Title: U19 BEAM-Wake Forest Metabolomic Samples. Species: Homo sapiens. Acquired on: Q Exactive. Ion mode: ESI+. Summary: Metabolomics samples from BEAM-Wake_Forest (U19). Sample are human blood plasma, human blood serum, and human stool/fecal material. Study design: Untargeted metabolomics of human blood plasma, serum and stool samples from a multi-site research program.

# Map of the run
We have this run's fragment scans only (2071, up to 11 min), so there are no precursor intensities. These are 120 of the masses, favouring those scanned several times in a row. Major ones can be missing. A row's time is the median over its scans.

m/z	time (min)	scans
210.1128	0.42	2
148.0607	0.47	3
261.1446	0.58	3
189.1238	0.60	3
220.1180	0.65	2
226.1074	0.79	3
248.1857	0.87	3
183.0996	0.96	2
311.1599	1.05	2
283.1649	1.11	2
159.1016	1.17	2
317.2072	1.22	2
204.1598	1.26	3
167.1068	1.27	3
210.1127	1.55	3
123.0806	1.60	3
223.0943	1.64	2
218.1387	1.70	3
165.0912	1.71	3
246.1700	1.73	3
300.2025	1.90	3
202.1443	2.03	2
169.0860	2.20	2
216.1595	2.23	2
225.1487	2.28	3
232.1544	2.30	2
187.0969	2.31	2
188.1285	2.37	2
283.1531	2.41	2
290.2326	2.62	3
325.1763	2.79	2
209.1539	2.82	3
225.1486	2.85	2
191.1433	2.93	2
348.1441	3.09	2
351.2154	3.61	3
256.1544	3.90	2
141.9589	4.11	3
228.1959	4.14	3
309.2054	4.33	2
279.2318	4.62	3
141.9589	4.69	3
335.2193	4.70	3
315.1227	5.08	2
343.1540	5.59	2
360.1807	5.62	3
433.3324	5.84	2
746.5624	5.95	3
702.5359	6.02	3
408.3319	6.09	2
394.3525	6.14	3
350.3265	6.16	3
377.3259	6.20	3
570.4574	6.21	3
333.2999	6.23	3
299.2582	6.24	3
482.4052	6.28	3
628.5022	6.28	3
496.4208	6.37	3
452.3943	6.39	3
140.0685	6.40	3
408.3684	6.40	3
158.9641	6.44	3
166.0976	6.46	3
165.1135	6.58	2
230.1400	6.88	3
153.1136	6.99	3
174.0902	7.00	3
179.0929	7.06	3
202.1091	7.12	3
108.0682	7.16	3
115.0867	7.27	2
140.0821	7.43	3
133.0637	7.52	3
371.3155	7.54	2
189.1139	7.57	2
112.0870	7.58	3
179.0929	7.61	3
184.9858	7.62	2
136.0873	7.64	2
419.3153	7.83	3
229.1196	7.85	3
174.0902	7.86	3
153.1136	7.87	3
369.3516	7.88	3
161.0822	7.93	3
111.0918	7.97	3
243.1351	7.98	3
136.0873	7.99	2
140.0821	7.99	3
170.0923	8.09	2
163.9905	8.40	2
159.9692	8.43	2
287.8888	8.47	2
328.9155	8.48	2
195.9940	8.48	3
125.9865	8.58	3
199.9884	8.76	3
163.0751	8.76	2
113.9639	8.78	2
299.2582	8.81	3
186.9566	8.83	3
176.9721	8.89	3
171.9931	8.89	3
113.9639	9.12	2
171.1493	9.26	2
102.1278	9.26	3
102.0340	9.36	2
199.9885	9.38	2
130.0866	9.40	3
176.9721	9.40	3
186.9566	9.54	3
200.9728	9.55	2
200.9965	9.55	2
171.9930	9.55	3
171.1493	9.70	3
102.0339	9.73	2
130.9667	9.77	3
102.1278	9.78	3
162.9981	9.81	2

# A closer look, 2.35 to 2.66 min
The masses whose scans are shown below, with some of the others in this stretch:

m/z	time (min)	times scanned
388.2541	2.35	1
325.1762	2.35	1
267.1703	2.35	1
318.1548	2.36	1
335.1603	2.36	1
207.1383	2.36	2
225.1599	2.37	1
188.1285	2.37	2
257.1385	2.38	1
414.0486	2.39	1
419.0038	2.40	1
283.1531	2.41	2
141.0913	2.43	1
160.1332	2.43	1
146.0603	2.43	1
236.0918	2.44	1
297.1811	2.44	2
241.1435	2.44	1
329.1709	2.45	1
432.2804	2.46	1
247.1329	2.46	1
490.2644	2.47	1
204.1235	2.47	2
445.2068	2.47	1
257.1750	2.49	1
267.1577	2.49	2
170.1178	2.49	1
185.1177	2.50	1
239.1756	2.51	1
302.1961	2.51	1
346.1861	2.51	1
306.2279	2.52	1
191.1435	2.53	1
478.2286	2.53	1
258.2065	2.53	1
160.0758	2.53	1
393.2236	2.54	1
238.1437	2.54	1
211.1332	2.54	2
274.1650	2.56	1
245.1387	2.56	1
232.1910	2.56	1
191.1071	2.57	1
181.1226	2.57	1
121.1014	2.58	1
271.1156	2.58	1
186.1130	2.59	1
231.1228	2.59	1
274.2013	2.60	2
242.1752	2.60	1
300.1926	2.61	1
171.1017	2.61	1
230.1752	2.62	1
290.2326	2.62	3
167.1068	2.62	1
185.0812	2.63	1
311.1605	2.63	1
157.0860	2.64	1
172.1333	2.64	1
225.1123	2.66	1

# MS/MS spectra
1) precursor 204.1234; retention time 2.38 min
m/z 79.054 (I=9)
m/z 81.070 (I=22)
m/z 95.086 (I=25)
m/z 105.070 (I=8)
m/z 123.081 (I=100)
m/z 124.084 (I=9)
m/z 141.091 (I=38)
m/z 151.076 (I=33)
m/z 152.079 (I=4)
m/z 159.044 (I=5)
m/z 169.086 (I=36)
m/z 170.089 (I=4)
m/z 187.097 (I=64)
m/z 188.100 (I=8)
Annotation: Ion C9H18NO4+, likely [M+NH4]+ of C9H14O4; structure open.
Peak assignments:
  79.054 = C6H7+
  81.070 = C6H9+
  95.086 = C7H11+
  105.070 = C8H9+
  123.081 = C8H11O+
  141.091 = C8H13O2+ (loss of CH5NO2)
  151.076 = C9H11O2+ (loss of 2 H2O + NH3)
  169.086 = C9H13O3+ (loss of H2O + NH3)
  187.097 = C9H15O4+ (loss of NH3)

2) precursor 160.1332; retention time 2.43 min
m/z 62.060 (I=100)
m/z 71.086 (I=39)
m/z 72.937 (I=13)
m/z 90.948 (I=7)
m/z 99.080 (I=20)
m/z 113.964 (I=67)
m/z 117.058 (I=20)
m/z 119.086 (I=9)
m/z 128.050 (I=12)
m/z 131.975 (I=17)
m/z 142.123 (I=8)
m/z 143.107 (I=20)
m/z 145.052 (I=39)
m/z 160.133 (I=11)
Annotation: The ion is C8H18NO2+. Likely class: Organonitrogen compounds.
Peak assignments:
  62.060 = C2H8NO+ (loss of C6H10O)
  71.086 = C5H11+ (loss of C3H7NO2)
  99.080 = C6H11O+ (loss of C2H7NO)
  142.123 = C8H16NO+ (loss of H2O)
  143.107 = C8H15O2+ (loss of NH3)
  160.133 = C8H18NO2+ precursor

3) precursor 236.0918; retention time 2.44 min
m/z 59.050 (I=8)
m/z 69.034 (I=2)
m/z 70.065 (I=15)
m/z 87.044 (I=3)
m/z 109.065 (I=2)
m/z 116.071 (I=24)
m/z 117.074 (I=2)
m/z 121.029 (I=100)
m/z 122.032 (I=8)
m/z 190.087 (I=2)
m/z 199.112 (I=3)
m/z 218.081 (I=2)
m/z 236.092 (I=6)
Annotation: Ion C12H14NO4+, likely [M+H]+ of C12H13NO4; structure open.
Peak assignments:
  59.050 = C3H7O+
  70.065 = C4H8N+
  116.071 = C5H10NO2+
  121.029 = C7H5O2+
  236.092 = C12H14NO4+ precursor

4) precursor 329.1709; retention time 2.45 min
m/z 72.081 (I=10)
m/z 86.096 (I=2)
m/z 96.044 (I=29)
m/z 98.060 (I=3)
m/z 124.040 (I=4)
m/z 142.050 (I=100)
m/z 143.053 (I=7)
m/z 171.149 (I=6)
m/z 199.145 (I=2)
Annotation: Tentative composition C15H25N2O6+.
Peak assignments:
  72.081 = C4H10N+
  96.044 = C5H6NO+
  142.050 = C6H8NO3+
  171.149 = C9H19N2O+

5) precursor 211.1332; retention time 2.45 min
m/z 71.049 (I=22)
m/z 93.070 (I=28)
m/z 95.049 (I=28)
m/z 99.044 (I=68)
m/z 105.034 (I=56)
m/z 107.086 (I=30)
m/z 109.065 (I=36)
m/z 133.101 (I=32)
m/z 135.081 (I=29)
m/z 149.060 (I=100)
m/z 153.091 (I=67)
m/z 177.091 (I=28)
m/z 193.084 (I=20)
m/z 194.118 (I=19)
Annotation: Precursor ion composition C12H19O3+; no structure assigned.
Peak assignments:
  71.049 = C4H7O+
  93.070 = C7H9+
  95.049 = C6H7O+
  99.044 = C5H7O2+
  105.034 = C7H5O+
  107.086 = C8H11+
  109.065 = C7H9O+
  133.101 = C10H13+ (loss of C2H6O3)
  135.081 = C9H11O+ (loss of C3H8O2)
  149.060 = C9H9O2+
  153.091 = C9H13O2+ (loss of C3H6O)
  177.091 = C11H13O2+

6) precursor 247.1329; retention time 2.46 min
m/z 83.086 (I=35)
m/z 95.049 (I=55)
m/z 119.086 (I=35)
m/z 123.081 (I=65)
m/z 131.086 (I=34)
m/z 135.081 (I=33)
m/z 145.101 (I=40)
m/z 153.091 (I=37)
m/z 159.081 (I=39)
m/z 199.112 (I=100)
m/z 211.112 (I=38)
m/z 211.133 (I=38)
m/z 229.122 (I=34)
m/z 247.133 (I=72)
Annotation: The ion is C15H19O3+.
Peak assignments:
  83.086 = C6H11+
  95.049 = C6H7O+
  119.086 = C9H11+
  123.081 = C8H11O+
  131.086 = C10H11+
  135.081 = C9H11O+
  145.101 = C11H13+
  153.091 = C9H13O2+ (loss of C6H6O)
  159.081 = C11H11O+ (loss of C4H8O2)
  199.112 = C14H15O+ (loss of CH4O2)
  211.112 = C15H15O+ (loss of 2 H2O)
  229.122 = C15H17O2+ (loss of H2O)
  247.133 = C15H19O3+ precursor

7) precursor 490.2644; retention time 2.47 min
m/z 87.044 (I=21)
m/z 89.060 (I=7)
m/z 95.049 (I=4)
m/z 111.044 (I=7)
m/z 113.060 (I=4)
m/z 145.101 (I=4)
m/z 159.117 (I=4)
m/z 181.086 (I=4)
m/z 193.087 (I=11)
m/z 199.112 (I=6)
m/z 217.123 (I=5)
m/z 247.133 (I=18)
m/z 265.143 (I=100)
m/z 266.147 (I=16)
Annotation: Ion C23H40NO10+, likely [M+NH4]+ of C23H36O10; structure open.
Peak assignments:
  87.044 = C4H7O2+
  89.060 = C4H9O2+
  111.044 = C6H7O2+
  113.060 = C6H9O2+
  181.086 = C10H13O3+
  193.087 = C11H13O3+
  199.112 = C14H15O+
  217.123 = C14H17O2+
  247.133 = C15H19O3+
  265.143 = C15H21O4+

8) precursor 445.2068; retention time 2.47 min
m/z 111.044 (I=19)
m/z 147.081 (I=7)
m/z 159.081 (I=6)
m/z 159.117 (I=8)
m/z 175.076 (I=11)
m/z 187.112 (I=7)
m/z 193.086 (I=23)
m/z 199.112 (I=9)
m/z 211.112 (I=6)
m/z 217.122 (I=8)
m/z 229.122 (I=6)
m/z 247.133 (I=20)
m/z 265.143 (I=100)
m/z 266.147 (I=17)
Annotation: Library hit: CC(C=CC1(O)C2(C)COC1(C)CC(OC1OC(CO)C(O)C(O)C1O)C2)=CC(=O)O; C21H32O10; [M+H]+. No standard was run, so an isomer is possible. (Lipids and lipid-like molecules / Prenol lipids).
Peak assignments:
  111.044 = C6H7O2+
  147.081 = C10H11O+
  159.081 = C11H11O+
  159.117 = C12H15+
  175.076 = C11H11O2+
  187.112 = C13H15O+
  193.086 = C11H13O3+
  199.112 = C14H15O+
  211.112 = C15H15O+
  217.122 = C14H17O2+
  229.122 = C15H17O2+
  247.133 = C15H19O3+
  265.143 = C15H21O4+

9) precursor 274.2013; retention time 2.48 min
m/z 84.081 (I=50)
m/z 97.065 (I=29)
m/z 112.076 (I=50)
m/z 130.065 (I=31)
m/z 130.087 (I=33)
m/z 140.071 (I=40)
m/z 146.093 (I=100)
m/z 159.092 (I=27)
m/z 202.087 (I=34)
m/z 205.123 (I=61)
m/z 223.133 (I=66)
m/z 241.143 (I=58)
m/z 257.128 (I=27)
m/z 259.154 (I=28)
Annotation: Tentative composition C14H28NO4+. A better scan would help confirm this.
Peak assignments:
  84.081 = C5H10N+
  97.065 = C6H9O+
  112.076 = C6H10NO+
  130.065 = C9H8N+
  130.087 = C6H12NO2+
  140.071 = C7H10NO2+

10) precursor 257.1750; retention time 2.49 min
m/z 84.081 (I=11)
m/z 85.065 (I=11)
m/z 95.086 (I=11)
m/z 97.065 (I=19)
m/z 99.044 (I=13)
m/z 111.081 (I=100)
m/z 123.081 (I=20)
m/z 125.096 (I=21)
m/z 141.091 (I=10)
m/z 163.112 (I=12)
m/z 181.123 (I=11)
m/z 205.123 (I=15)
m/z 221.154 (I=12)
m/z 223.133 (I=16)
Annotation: Formula only (level 4): ion C14H25O4+; adduct uncertain.
Peak assignments:
  85.065 = C5H9O+
  95.086 = C7H11+
  97.065 = C6H9O+
  99.044 = C5H7O2+
  111.081 = C7H11O+
  123.081 = C8H11O+
  125.096 = C8H13O+
  141.091 = C8H13O2+
  163.112 = C11H15O+
  181.123 = C11H17O2+ (loss of C3H8O2)
  205.123 = C13H17O2+
  221.154 = C14H21O2+ (loss of 2 H2O)
  223.133 = C13H19O3+

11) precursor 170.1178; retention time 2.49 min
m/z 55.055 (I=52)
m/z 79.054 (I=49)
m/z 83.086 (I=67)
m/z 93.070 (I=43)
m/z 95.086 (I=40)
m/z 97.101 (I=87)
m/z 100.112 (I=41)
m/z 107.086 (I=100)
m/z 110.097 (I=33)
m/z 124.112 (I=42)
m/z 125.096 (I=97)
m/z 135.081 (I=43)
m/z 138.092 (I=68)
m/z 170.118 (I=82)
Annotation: The ion is C9H16NO2+.
Peak assignments:
  55.055 = C4H7+
  79.054 = C6H7+ (loss of C3H9NO2)
  83.086 = C6H11+ (loss of C3H5NO2)
  93.070 = C7H9+ (loss of C2H7NO2)
  95.086 = C7H11+ (loss of C2H5NO2)
  97.101 = C7H13+ (loss of C2H3NO2)
  100.112 = C6H14N+ (loss of C3H2O2)
  107.086 = C8H11+ (loss of CH5NO2)
  110.097 = C7H12N+ (loss of C2H4O2)
  124.112 = C8H14N+ (loss of CH2O2)
  125.096 = C8H13O+ (loss of CH3NO)
  135.081 = C9H11O+ (loss of H2O + NH3)
  138.092 = C8H12NO+ (loss of CH4O)
  170.118 = C9H16NO2+ precursor

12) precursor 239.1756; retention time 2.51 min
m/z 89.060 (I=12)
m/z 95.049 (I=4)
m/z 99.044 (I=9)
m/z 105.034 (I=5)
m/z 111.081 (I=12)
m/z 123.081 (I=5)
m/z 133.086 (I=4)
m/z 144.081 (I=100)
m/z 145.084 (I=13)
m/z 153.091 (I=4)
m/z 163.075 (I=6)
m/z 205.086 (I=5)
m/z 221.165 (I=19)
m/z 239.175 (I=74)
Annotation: Tentative composition C13H23N2O2+.
Peak assignments:
  95.049 = C6H7O+
  99.044 = C5H7O2+
  105.034 = C7H5O+
  111.081 = C7H11O+
  123.081 = C8H11O+
  144.081 = C10H10N+
  153.091 = C9H13O2+ (loss of C4H10N2)
  221.165 = C13H21N2O+ (loss of H2O)
  239.175 = C13H23N2O2+ precursor

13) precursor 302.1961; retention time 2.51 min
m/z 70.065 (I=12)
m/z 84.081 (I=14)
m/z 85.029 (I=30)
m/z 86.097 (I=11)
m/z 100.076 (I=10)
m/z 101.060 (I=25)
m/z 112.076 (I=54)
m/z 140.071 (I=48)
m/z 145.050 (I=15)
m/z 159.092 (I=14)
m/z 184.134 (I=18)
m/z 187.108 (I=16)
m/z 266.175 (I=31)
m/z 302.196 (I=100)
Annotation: Tentative composition C15H28NO5+.
Peak assignments:
  70.065 = C4H8N+
  84.081 = C5H10N+
  85.029 = C4H5O2+
  86.097 = C5H12N+
  100.076 = C5H10NO+
  101.060 = C5H9O2+
  112.076 = C6H10NO+
  140.071 = C7H10NO2+
  145.050 = C6H9O4+
  184.134 = C10H18NO2+
  266.175 = C15H24NO3+ (loss of 2 H2O)
  302.196 = C15H28NO5+ precursor

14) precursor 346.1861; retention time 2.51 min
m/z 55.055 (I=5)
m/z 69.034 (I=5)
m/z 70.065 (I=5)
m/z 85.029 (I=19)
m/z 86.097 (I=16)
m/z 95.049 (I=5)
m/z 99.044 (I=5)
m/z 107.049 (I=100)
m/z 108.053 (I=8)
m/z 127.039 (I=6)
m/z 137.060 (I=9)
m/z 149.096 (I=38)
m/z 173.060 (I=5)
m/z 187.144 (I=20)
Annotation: The ion is C16H28NO7+.
Peak assignments:
  55.055 = C4H7+
  69.034 = C4H5O+
  85.029 = C4H5O2+
  95.049 = C6H7O+
  99.044 = C5H7O2+
  107.049 = C7H7O+
  127.039 = C6H7O3+
  137.060 = C8H9O2+
  149.096 = C10H13O+
  173.060 = C11H9O2+

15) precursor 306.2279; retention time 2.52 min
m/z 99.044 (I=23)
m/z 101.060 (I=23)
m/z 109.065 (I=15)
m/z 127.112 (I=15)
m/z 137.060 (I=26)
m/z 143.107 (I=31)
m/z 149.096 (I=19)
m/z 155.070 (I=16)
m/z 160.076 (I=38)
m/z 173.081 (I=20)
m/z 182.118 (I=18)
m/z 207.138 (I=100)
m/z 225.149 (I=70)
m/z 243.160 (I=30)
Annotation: Ion C15H32NO5+, likely [M+NH4]+ of C15H28O5; structure open.
Peak assignments:
  99.044 = C5H7O2+
  101.060 = C5H9O2+
  109.065 = C7H9O+
  127.112 = C8H15O+
  137.060 = C8H9O2+
  143.107 = C8H15O2+
  149.096 = C10H13O+
  155.070 = C8H11O3+
  207.138 = C13H19O2+
  225.149 = C13H21O3+
  243.160 = C13H23O4+

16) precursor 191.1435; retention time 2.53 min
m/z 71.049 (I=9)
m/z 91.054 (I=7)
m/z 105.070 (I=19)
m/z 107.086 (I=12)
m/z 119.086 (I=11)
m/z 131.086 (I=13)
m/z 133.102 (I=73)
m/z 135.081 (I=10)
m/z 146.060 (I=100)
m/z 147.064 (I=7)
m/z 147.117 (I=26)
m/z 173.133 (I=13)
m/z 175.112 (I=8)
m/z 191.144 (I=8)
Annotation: The ion is C13H19O+.
Peak assignments:
  71.049 = C4H7O+
  91.054 = C7H7+
  105.070 = C8H9+ (loss of C5H10O)
  107.086 = C8H11+ (loss of C5H8O)
  119.086 = C9H11+ (loss of C4H8O)
  131.086 = C10H11+ (loss of C3H8O)
  133.102 = C10H13+ (loss of C3H6O)
  135.081 = C9H11O+ (loss of C4H8)
  147.117 = C11H15+ (loss of C2H4O)
  173.133 = C13H17+ (loss of H2O)
  175.112 = C12H15O+ (loss of CH4)
  191.144 = C13H19O+ precursor

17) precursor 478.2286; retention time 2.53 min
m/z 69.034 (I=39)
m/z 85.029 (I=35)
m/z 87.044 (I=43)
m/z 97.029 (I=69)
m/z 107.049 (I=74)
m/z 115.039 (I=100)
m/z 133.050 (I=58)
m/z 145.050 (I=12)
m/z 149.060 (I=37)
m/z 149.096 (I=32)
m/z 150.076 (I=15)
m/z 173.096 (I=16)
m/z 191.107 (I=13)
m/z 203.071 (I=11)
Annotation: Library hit: CC(CCc1ccc(O)cc1)OC1OC(COC2OCC(O)(CO)C2O)C(O)C(O)C1O; C21H32O11; [M+NH4]+. Isomers are not excluded. Compound class: Fatty Acyls.
Peak assignments:
  69.034 = C4H5O+
  85.029 = C4H5O2+
  87.044 = C4H7O2+
  97.029 = C5H5O2+
  107.049 = C7H7O+
  115.039 = C5H7O3+
  133.050 = C5H9O4+
  145.050 = C6H9O4+
  149.060 = C9H9O2+
  149.096 = C10H13O+
  150.076 = C5H12NO4+
  173.096 = C12H13O+
  191.107 = C12H15O2+
  203.071 = C12H11O3+

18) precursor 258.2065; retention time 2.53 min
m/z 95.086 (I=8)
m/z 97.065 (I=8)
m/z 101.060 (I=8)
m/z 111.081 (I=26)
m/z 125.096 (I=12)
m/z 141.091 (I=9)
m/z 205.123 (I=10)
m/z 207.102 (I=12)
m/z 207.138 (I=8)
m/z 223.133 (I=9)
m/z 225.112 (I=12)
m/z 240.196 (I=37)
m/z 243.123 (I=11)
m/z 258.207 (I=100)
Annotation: Ion C14H28NO3+, likely [M+H]+ of C14H27NO3; structure open.
Possible structures for C14H27NO3 [M+H]+ (probability):
  CC1NC(CCCCCCCC(=O)O)CCC1O: 12%
  something else: 88%
Peak assignments:
  95.086 = C7H11+
  97.065 = C6H9O+
  101.060 = C5H9O2+
  111.081 = C7H11O+
  125.096 = C8H13O+
  141.091 = C8H13O2+
  240.196 = C14H26NO2+ (loss of H2O)
  258.207 = C14H28NO3+ precursor

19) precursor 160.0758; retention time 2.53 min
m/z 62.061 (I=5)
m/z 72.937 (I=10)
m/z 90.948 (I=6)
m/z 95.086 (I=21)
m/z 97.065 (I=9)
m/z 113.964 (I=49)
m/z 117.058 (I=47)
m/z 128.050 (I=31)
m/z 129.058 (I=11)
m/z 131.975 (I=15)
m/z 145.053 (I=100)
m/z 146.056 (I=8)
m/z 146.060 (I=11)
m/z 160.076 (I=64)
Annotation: Ion C10H10NO+, likely [M+H]+ of C10H9NO; structure open.
Possible structures (probability):
  6-methoxyquinoline, COc1ccc2ncccc2c1 as [M+H]+: 55%
  8-methoxyquinoline, COc1cccc2cccnc12 as [M+H]+: 6%
  (5-methoxy-1H-indol-3-yl)methanol, COc1ccc2[nH]cc(CO)c2c1 as [M+H-H2O]+: 3%
  something else: 36%
Peak assignments:
  117.058 = C8H7N+•
  128.050 = C9H6N+ (loss of CH4O)
  129.058 = C9H7N+•
  145.053 = C9H7NO+•
  146.060 = C9H8NO+ (loss of CH2)
  160.076 = C10H10NO+ precursor

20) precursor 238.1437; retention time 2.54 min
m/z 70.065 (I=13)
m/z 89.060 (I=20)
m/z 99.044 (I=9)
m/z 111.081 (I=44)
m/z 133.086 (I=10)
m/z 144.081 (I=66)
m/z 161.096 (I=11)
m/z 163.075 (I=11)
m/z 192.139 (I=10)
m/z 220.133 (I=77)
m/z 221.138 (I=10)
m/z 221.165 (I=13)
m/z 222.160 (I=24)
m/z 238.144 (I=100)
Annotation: The ion is C13H20NO3+.
Peak assignments:
  70.065 = C4H8N+
  99.044 = C5H7O2+
  111.081 = C7H11O+
  144.081 = C10H10N+
  161.096 = C11H13O+ (loss of C2H7NO2)
  163.075 = C10H11O2+ (loss of C3H9NO)
  192.139 = C12H18NO+ (loss of CH2O2)
  220.133 = C13H18NO2+ (loss of H2O)
  238.144 = C13H20NO3+ precursor

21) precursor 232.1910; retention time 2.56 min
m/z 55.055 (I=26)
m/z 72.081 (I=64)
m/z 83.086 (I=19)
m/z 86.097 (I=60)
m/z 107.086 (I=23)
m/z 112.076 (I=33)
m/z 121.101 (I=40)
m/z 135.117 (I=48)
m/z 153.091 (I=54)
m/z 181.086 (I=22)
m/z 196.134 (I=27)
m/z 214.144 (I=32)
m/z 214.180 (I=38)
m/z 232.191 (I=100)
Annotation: Ion C12H26NO3+, likely [M+H]+ of C12H25NO3; structure open.
Peak assignments:
  55.055 = C4H7+
  72.081 = C4H10N+
  83.086 = C6H11+
  86.097 = C5H12N+
  107.086 = C8H11+
  112.076 = C6H10NO+
  121.101 = C9H13+
  135.117 = C10H15+
  214.180 = C12H24NO2+ (loss of H2O)
  232.191 = C12H26NO3+ precursor

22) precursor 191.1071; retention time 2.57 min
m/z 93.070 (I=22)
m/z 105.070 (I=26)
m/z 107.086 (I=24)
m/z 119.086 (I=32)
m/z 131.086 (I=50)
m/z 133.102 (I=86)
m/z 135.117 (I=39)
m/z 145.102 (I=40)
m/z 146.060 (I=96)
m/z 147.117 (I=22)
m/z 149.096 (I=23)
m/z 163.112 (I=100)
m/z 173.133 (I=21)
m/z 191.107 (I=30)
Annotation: The ion is C12H15O2+.
Peak assignments:
  93.070 = C7H9+ (loss of C5H6O2)
  105.070 = C8H9+ (loss of C4H6O2)
  107.086 = C8H11+ (loss of C4H4O2)
  119.086 = C9H11+ (loss of C3H4O2)
  131.086 = C10H11+ (loss of C2H4O2)
  133.102 = C10H13+ (loss of C2H2O2)
  135.117 = C10H15+ (loss of C2O2)
  145.102 = C11H13+ (loss of CH2O2)
  147.117 = C11H15+ (loss of CO2)
  149.096 = C10H13O+ (loss of C2H2O)
  163.112 = C11H15O+ (loss of CO)
  191.107 = C12H15O2+ precursor

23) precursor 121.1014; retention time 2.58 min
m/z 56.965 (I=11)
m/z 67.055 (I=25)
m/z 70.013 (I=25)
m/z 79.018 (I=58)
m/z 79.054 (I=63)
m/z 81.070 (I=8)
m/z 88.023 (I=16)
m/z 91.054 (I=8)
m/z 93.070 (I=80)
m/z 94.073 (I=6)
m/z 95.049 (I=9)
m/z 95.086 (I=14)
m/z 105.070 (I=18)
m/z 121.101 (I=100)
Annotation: The ion is C9H13+.
Peak assignments:
  67.055 = C5H7+ (loss of C4H6)
  79.054 = C6H7+ (loss of C3H6)
  81.070 = C6H9+ (loss of C3H4)
  91.054 = C7H7+ (loss of C2H6)
  93.070 = C7H9+ (loss of C2H4)
  95.086 = C7H11+ (loss of C2H2)
  105.070 = C8H9+ (loss of CH4)
  121.101 = C9H13+ precursor

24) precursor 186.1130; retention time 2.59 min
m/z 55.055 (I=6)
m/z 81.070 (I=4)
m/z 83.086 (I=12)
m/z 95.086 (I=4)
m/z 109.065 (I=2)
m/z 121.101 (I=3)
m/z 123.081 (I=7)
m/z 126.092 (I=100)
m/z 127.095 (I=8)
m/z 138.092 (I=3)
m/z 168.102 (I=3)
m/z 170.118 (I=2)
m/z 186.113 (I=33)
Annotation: The ion is C9H16NO3+.
Peak assignments:
  55.055 = C4H7+
  83.086 = C6H11+
  123.081 = C8H11O+ (loss of CH5NO2)
  126.092 = C7H12NO+ (loss of C2H4O2)
  186.113 = C9H16NO3+ precursor

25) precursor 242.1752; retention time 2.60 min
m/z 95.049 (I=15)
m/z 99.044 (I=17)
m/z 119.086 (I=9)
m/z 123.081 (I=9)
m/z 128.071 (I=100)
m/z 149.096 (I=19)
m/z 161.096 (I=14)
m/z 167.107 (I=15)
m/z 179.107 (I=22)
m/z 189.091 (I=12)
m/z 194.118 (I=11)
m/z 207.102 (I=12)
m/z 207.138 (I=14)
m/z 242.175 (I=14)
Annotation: Tentative composition C13H24NO3+.
Peak assignments:
  95.049 = C6H7O+
  99.044 = C5H7O2+
  119.086 = C9H11+
  123.081 = C8H11O+
  128.071 = C6H10NO2+
  149.096 = C10H13O+
  161.096 = C11H13O+
  167.107 = C10H15O2+ (loss of C3H9NO)
  179.107 = C11H15O2+
  194.118 = C11H16NO2+
  207.138 = C13H19O2+ (loss of H2O + NH3)
  242.175 = C13H24NO3+ precursor

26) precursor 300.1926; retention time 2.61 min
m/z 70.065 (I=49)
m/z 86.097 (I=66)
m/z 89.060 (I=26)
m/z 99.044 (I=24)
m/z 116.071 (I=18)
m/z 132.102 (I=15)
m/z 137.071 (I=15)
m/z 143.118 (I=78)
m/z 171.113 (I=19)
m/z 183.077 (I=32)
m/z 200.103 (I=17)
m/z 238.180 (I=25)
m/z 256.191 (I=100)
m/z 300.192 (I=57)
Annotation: Ion C14H26N3O4+, likely [M+H]+ of C14H25N3O4; structure open.
Peak assignments:
  70.065 = C4H8N+
  86.097 = C5H12N+
  99.044 = C5H7O2+
  116.071 = C5H10NO2+
  132.102 = C6H14NO2+
  137.071 = C7H9N2O+
  143.118 = C7H15N2O+
  171.113 = C8H15N2O2+
  183.077 = C8H11N2O3+
  200.103 = C8H14N3O3+
  300.192 = C14H26N3O4+ precursor

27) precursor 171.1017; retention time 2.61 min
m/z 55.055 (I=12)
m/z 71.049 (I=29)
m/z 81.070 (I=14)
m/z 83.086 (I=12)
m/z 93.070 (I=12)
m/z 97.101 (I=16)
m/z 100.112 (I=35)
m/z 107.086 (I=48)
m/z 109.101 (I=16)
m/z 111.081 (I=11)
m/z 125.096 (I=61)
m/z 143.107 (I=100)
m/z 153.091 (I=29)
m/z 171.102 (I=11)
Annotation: Ion C9H15O3+, likely [M+H]+ of C9H14O3; structure open.
Peak assignments:
  55.055 = C4H7+
  71.049 = C4H7O+
  81.070 = C6H9+ (loss of C3H6O3)
  83.086 = C6H11+ (loss of C3H4O3)
  93.070 = C7H9+ (loss of C2H6O3)
  97.101 = C7H13+ (loss of C2H2O3)
  107.086 = C8H11+ (loss of CH2O2 + H2O)
  109.101 = C8H13+ (loss of CH2O3)
  111.081 = C7H11O+ (loss of C2H4O2)
  125.096 = C8H13O+ (loss of CH2O2)
  143.107 = C8H15O2+ (loss of CO)
  153.091 = C9H13O2+ (loss of H2O)
  171.102 = C9H15O3+ precursor

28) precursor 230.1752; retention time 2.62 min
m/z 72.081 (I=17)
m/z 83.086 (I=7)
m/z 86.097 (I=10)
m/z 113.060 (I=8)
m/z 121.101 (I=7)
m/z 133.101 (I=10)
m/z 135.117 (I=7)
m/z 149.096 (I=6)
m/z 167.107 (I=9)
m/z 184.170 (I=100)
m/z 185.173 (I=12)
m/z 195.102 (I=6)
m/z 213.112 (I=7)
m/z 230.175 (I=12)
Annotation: The ion is C12H24NO3+. A better scan would help confirm this.
Peak assignments:
  72.081 = C4H10N+
  83.086 = C6H11+
  86.097 = C5H12N+
  113.060 = C6H9O2+
  121.101 = C9H13+
  133.101 = C10H13+
  135.117 = C10H15+
  149.096 = C10H13O+
  167.107 = C10H15O2+
  184.170 = C11H22NO+ (loss of CH2O2)
  230.175 = C12H24NO3+ precursor

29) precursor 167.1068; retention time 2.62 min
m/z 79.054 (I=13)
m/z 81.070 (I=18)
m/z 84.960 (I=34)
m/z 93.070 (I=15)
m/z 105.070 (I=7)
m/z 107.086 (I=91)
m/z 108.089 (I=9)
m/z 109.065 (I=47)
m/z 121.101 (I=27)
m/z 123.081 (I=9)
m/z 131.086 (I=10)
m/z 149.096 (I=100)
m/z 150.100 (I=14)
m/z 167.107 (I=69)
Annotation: The ion is C10H15O2+.
Peak assignments:
  79.054 = C6H7+ (loss of C4H8O2)
  81.070 = C6H9+ (loss of C4H6O2)
  93.070 = C7H9+ (loss of C3H6O2)
  105.070 = C8H9+ (loss of C2H6O2)
  107.086 = C8H11+ (loss of C2H4O2)
  109.065 = C7H9O+ (loss of C3H6O)
  121.101 = C9H13+ (loss of CH2O2)
  123.081 = C8H11O+ (loss of C2H4O)
  131.086 = C10H11+ (loss of 2 H2O)
  149.096 = C10H13O+ (loss of H2O)
  167.107 = C10H15O2+ precursor

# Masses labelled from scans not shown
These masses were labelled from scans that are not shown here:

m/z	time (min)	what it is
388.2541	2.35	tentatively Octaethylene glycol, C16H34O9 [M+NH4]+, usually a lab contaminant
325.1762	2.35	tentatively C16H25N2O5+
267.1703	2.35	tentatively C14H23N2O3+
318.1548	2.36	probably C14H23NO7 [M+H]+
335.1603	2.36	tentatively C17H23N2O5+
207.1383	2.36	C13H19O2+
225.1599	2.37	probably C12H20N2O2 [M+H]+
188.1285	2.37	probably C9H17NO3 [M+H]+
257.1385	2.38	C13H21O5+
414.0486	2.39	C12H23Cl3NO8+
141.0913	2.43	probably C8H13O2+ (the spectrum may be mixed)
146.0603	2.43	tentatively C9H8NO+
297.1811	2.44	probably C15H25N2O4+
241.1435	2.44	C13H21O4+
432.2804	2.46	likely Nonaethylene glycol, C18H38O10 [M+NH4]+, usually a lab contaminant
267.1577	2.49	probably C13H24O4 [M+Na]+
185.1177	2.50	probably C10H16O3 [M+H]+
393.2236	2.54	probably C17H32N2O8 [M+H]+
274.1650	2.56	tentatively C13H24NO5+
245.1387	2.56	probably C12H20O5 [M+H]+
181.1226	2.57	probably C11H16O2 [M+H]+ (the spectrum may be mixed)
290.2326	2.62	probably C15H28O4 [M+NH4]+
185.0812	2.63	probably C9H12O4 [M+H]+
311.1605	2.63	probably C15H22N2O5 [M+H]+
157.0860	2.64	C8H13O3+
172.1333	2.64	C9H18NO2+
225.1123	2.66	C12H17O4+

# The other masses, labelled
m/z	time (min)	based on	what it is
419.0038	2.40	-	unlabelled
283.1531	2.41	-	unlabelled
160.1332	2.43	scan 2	C8H18NO2+
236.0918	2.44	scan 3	probably C12H13NO4 [M+H]+
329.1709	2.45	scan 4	tentatively C15H25N2O6+
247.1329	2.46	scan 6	C15H19O3+
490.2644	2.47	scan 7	probably C23H36O10 [M+NH4]+
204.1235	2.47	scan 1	probably C9H14O4 [M+NH4]+
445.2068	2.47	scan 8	putatively CC(C=CC1(O)C2(C)COC1(C)CC(OC1OC(CO)C(O)C(O)C1O)C2)=CC(=O)O or an isomer, C21H32O10 [M+H]+
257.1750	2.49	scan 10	C14H25O4+
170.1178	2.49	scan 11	C9H16NO2+
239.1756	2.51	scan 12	tentatively C13H23N2O2+
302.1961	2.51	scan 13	tentatively C15H28NO5+
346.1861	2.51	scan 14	C16H28NO7+
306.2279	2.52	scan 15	probably C15H28O5 [M+NH4]+
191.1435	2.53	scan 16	C13H19O+
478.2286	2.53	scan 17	putatively CC(CCc1ccc(O)cc1)OC1OC(COC2OCC(O)(CO)C2O)C(O)C(O)C1O or an isomer, C21H32O11 [M+NH4]+
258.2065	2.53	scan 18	probably C14H27NO3 [M+H]+
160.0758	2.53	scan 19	probably C10H9NO [M+H]+
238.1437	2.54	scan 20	C13H20NO3+
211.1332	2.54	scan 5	C12H19O3+
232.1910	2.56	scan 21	probably C12H25NO3 [M+H]+
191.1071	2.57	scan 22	C12H15O2+
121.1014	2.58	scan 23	C9H13+
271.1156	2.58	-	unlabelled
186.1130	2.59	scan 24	C9H16NO3+
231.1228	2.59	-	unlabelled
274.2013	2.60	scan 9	tentatively C14H28NO4+
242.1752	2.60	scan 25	tentatively C13H24NO3+
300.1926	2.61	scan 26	probably C14H25N3O4 [M+H]+
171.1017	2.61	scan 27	probably C9H14O3 [M+H]+
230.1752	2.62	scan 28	probably C12H24NO3+
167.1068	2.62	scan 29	C10H15O2+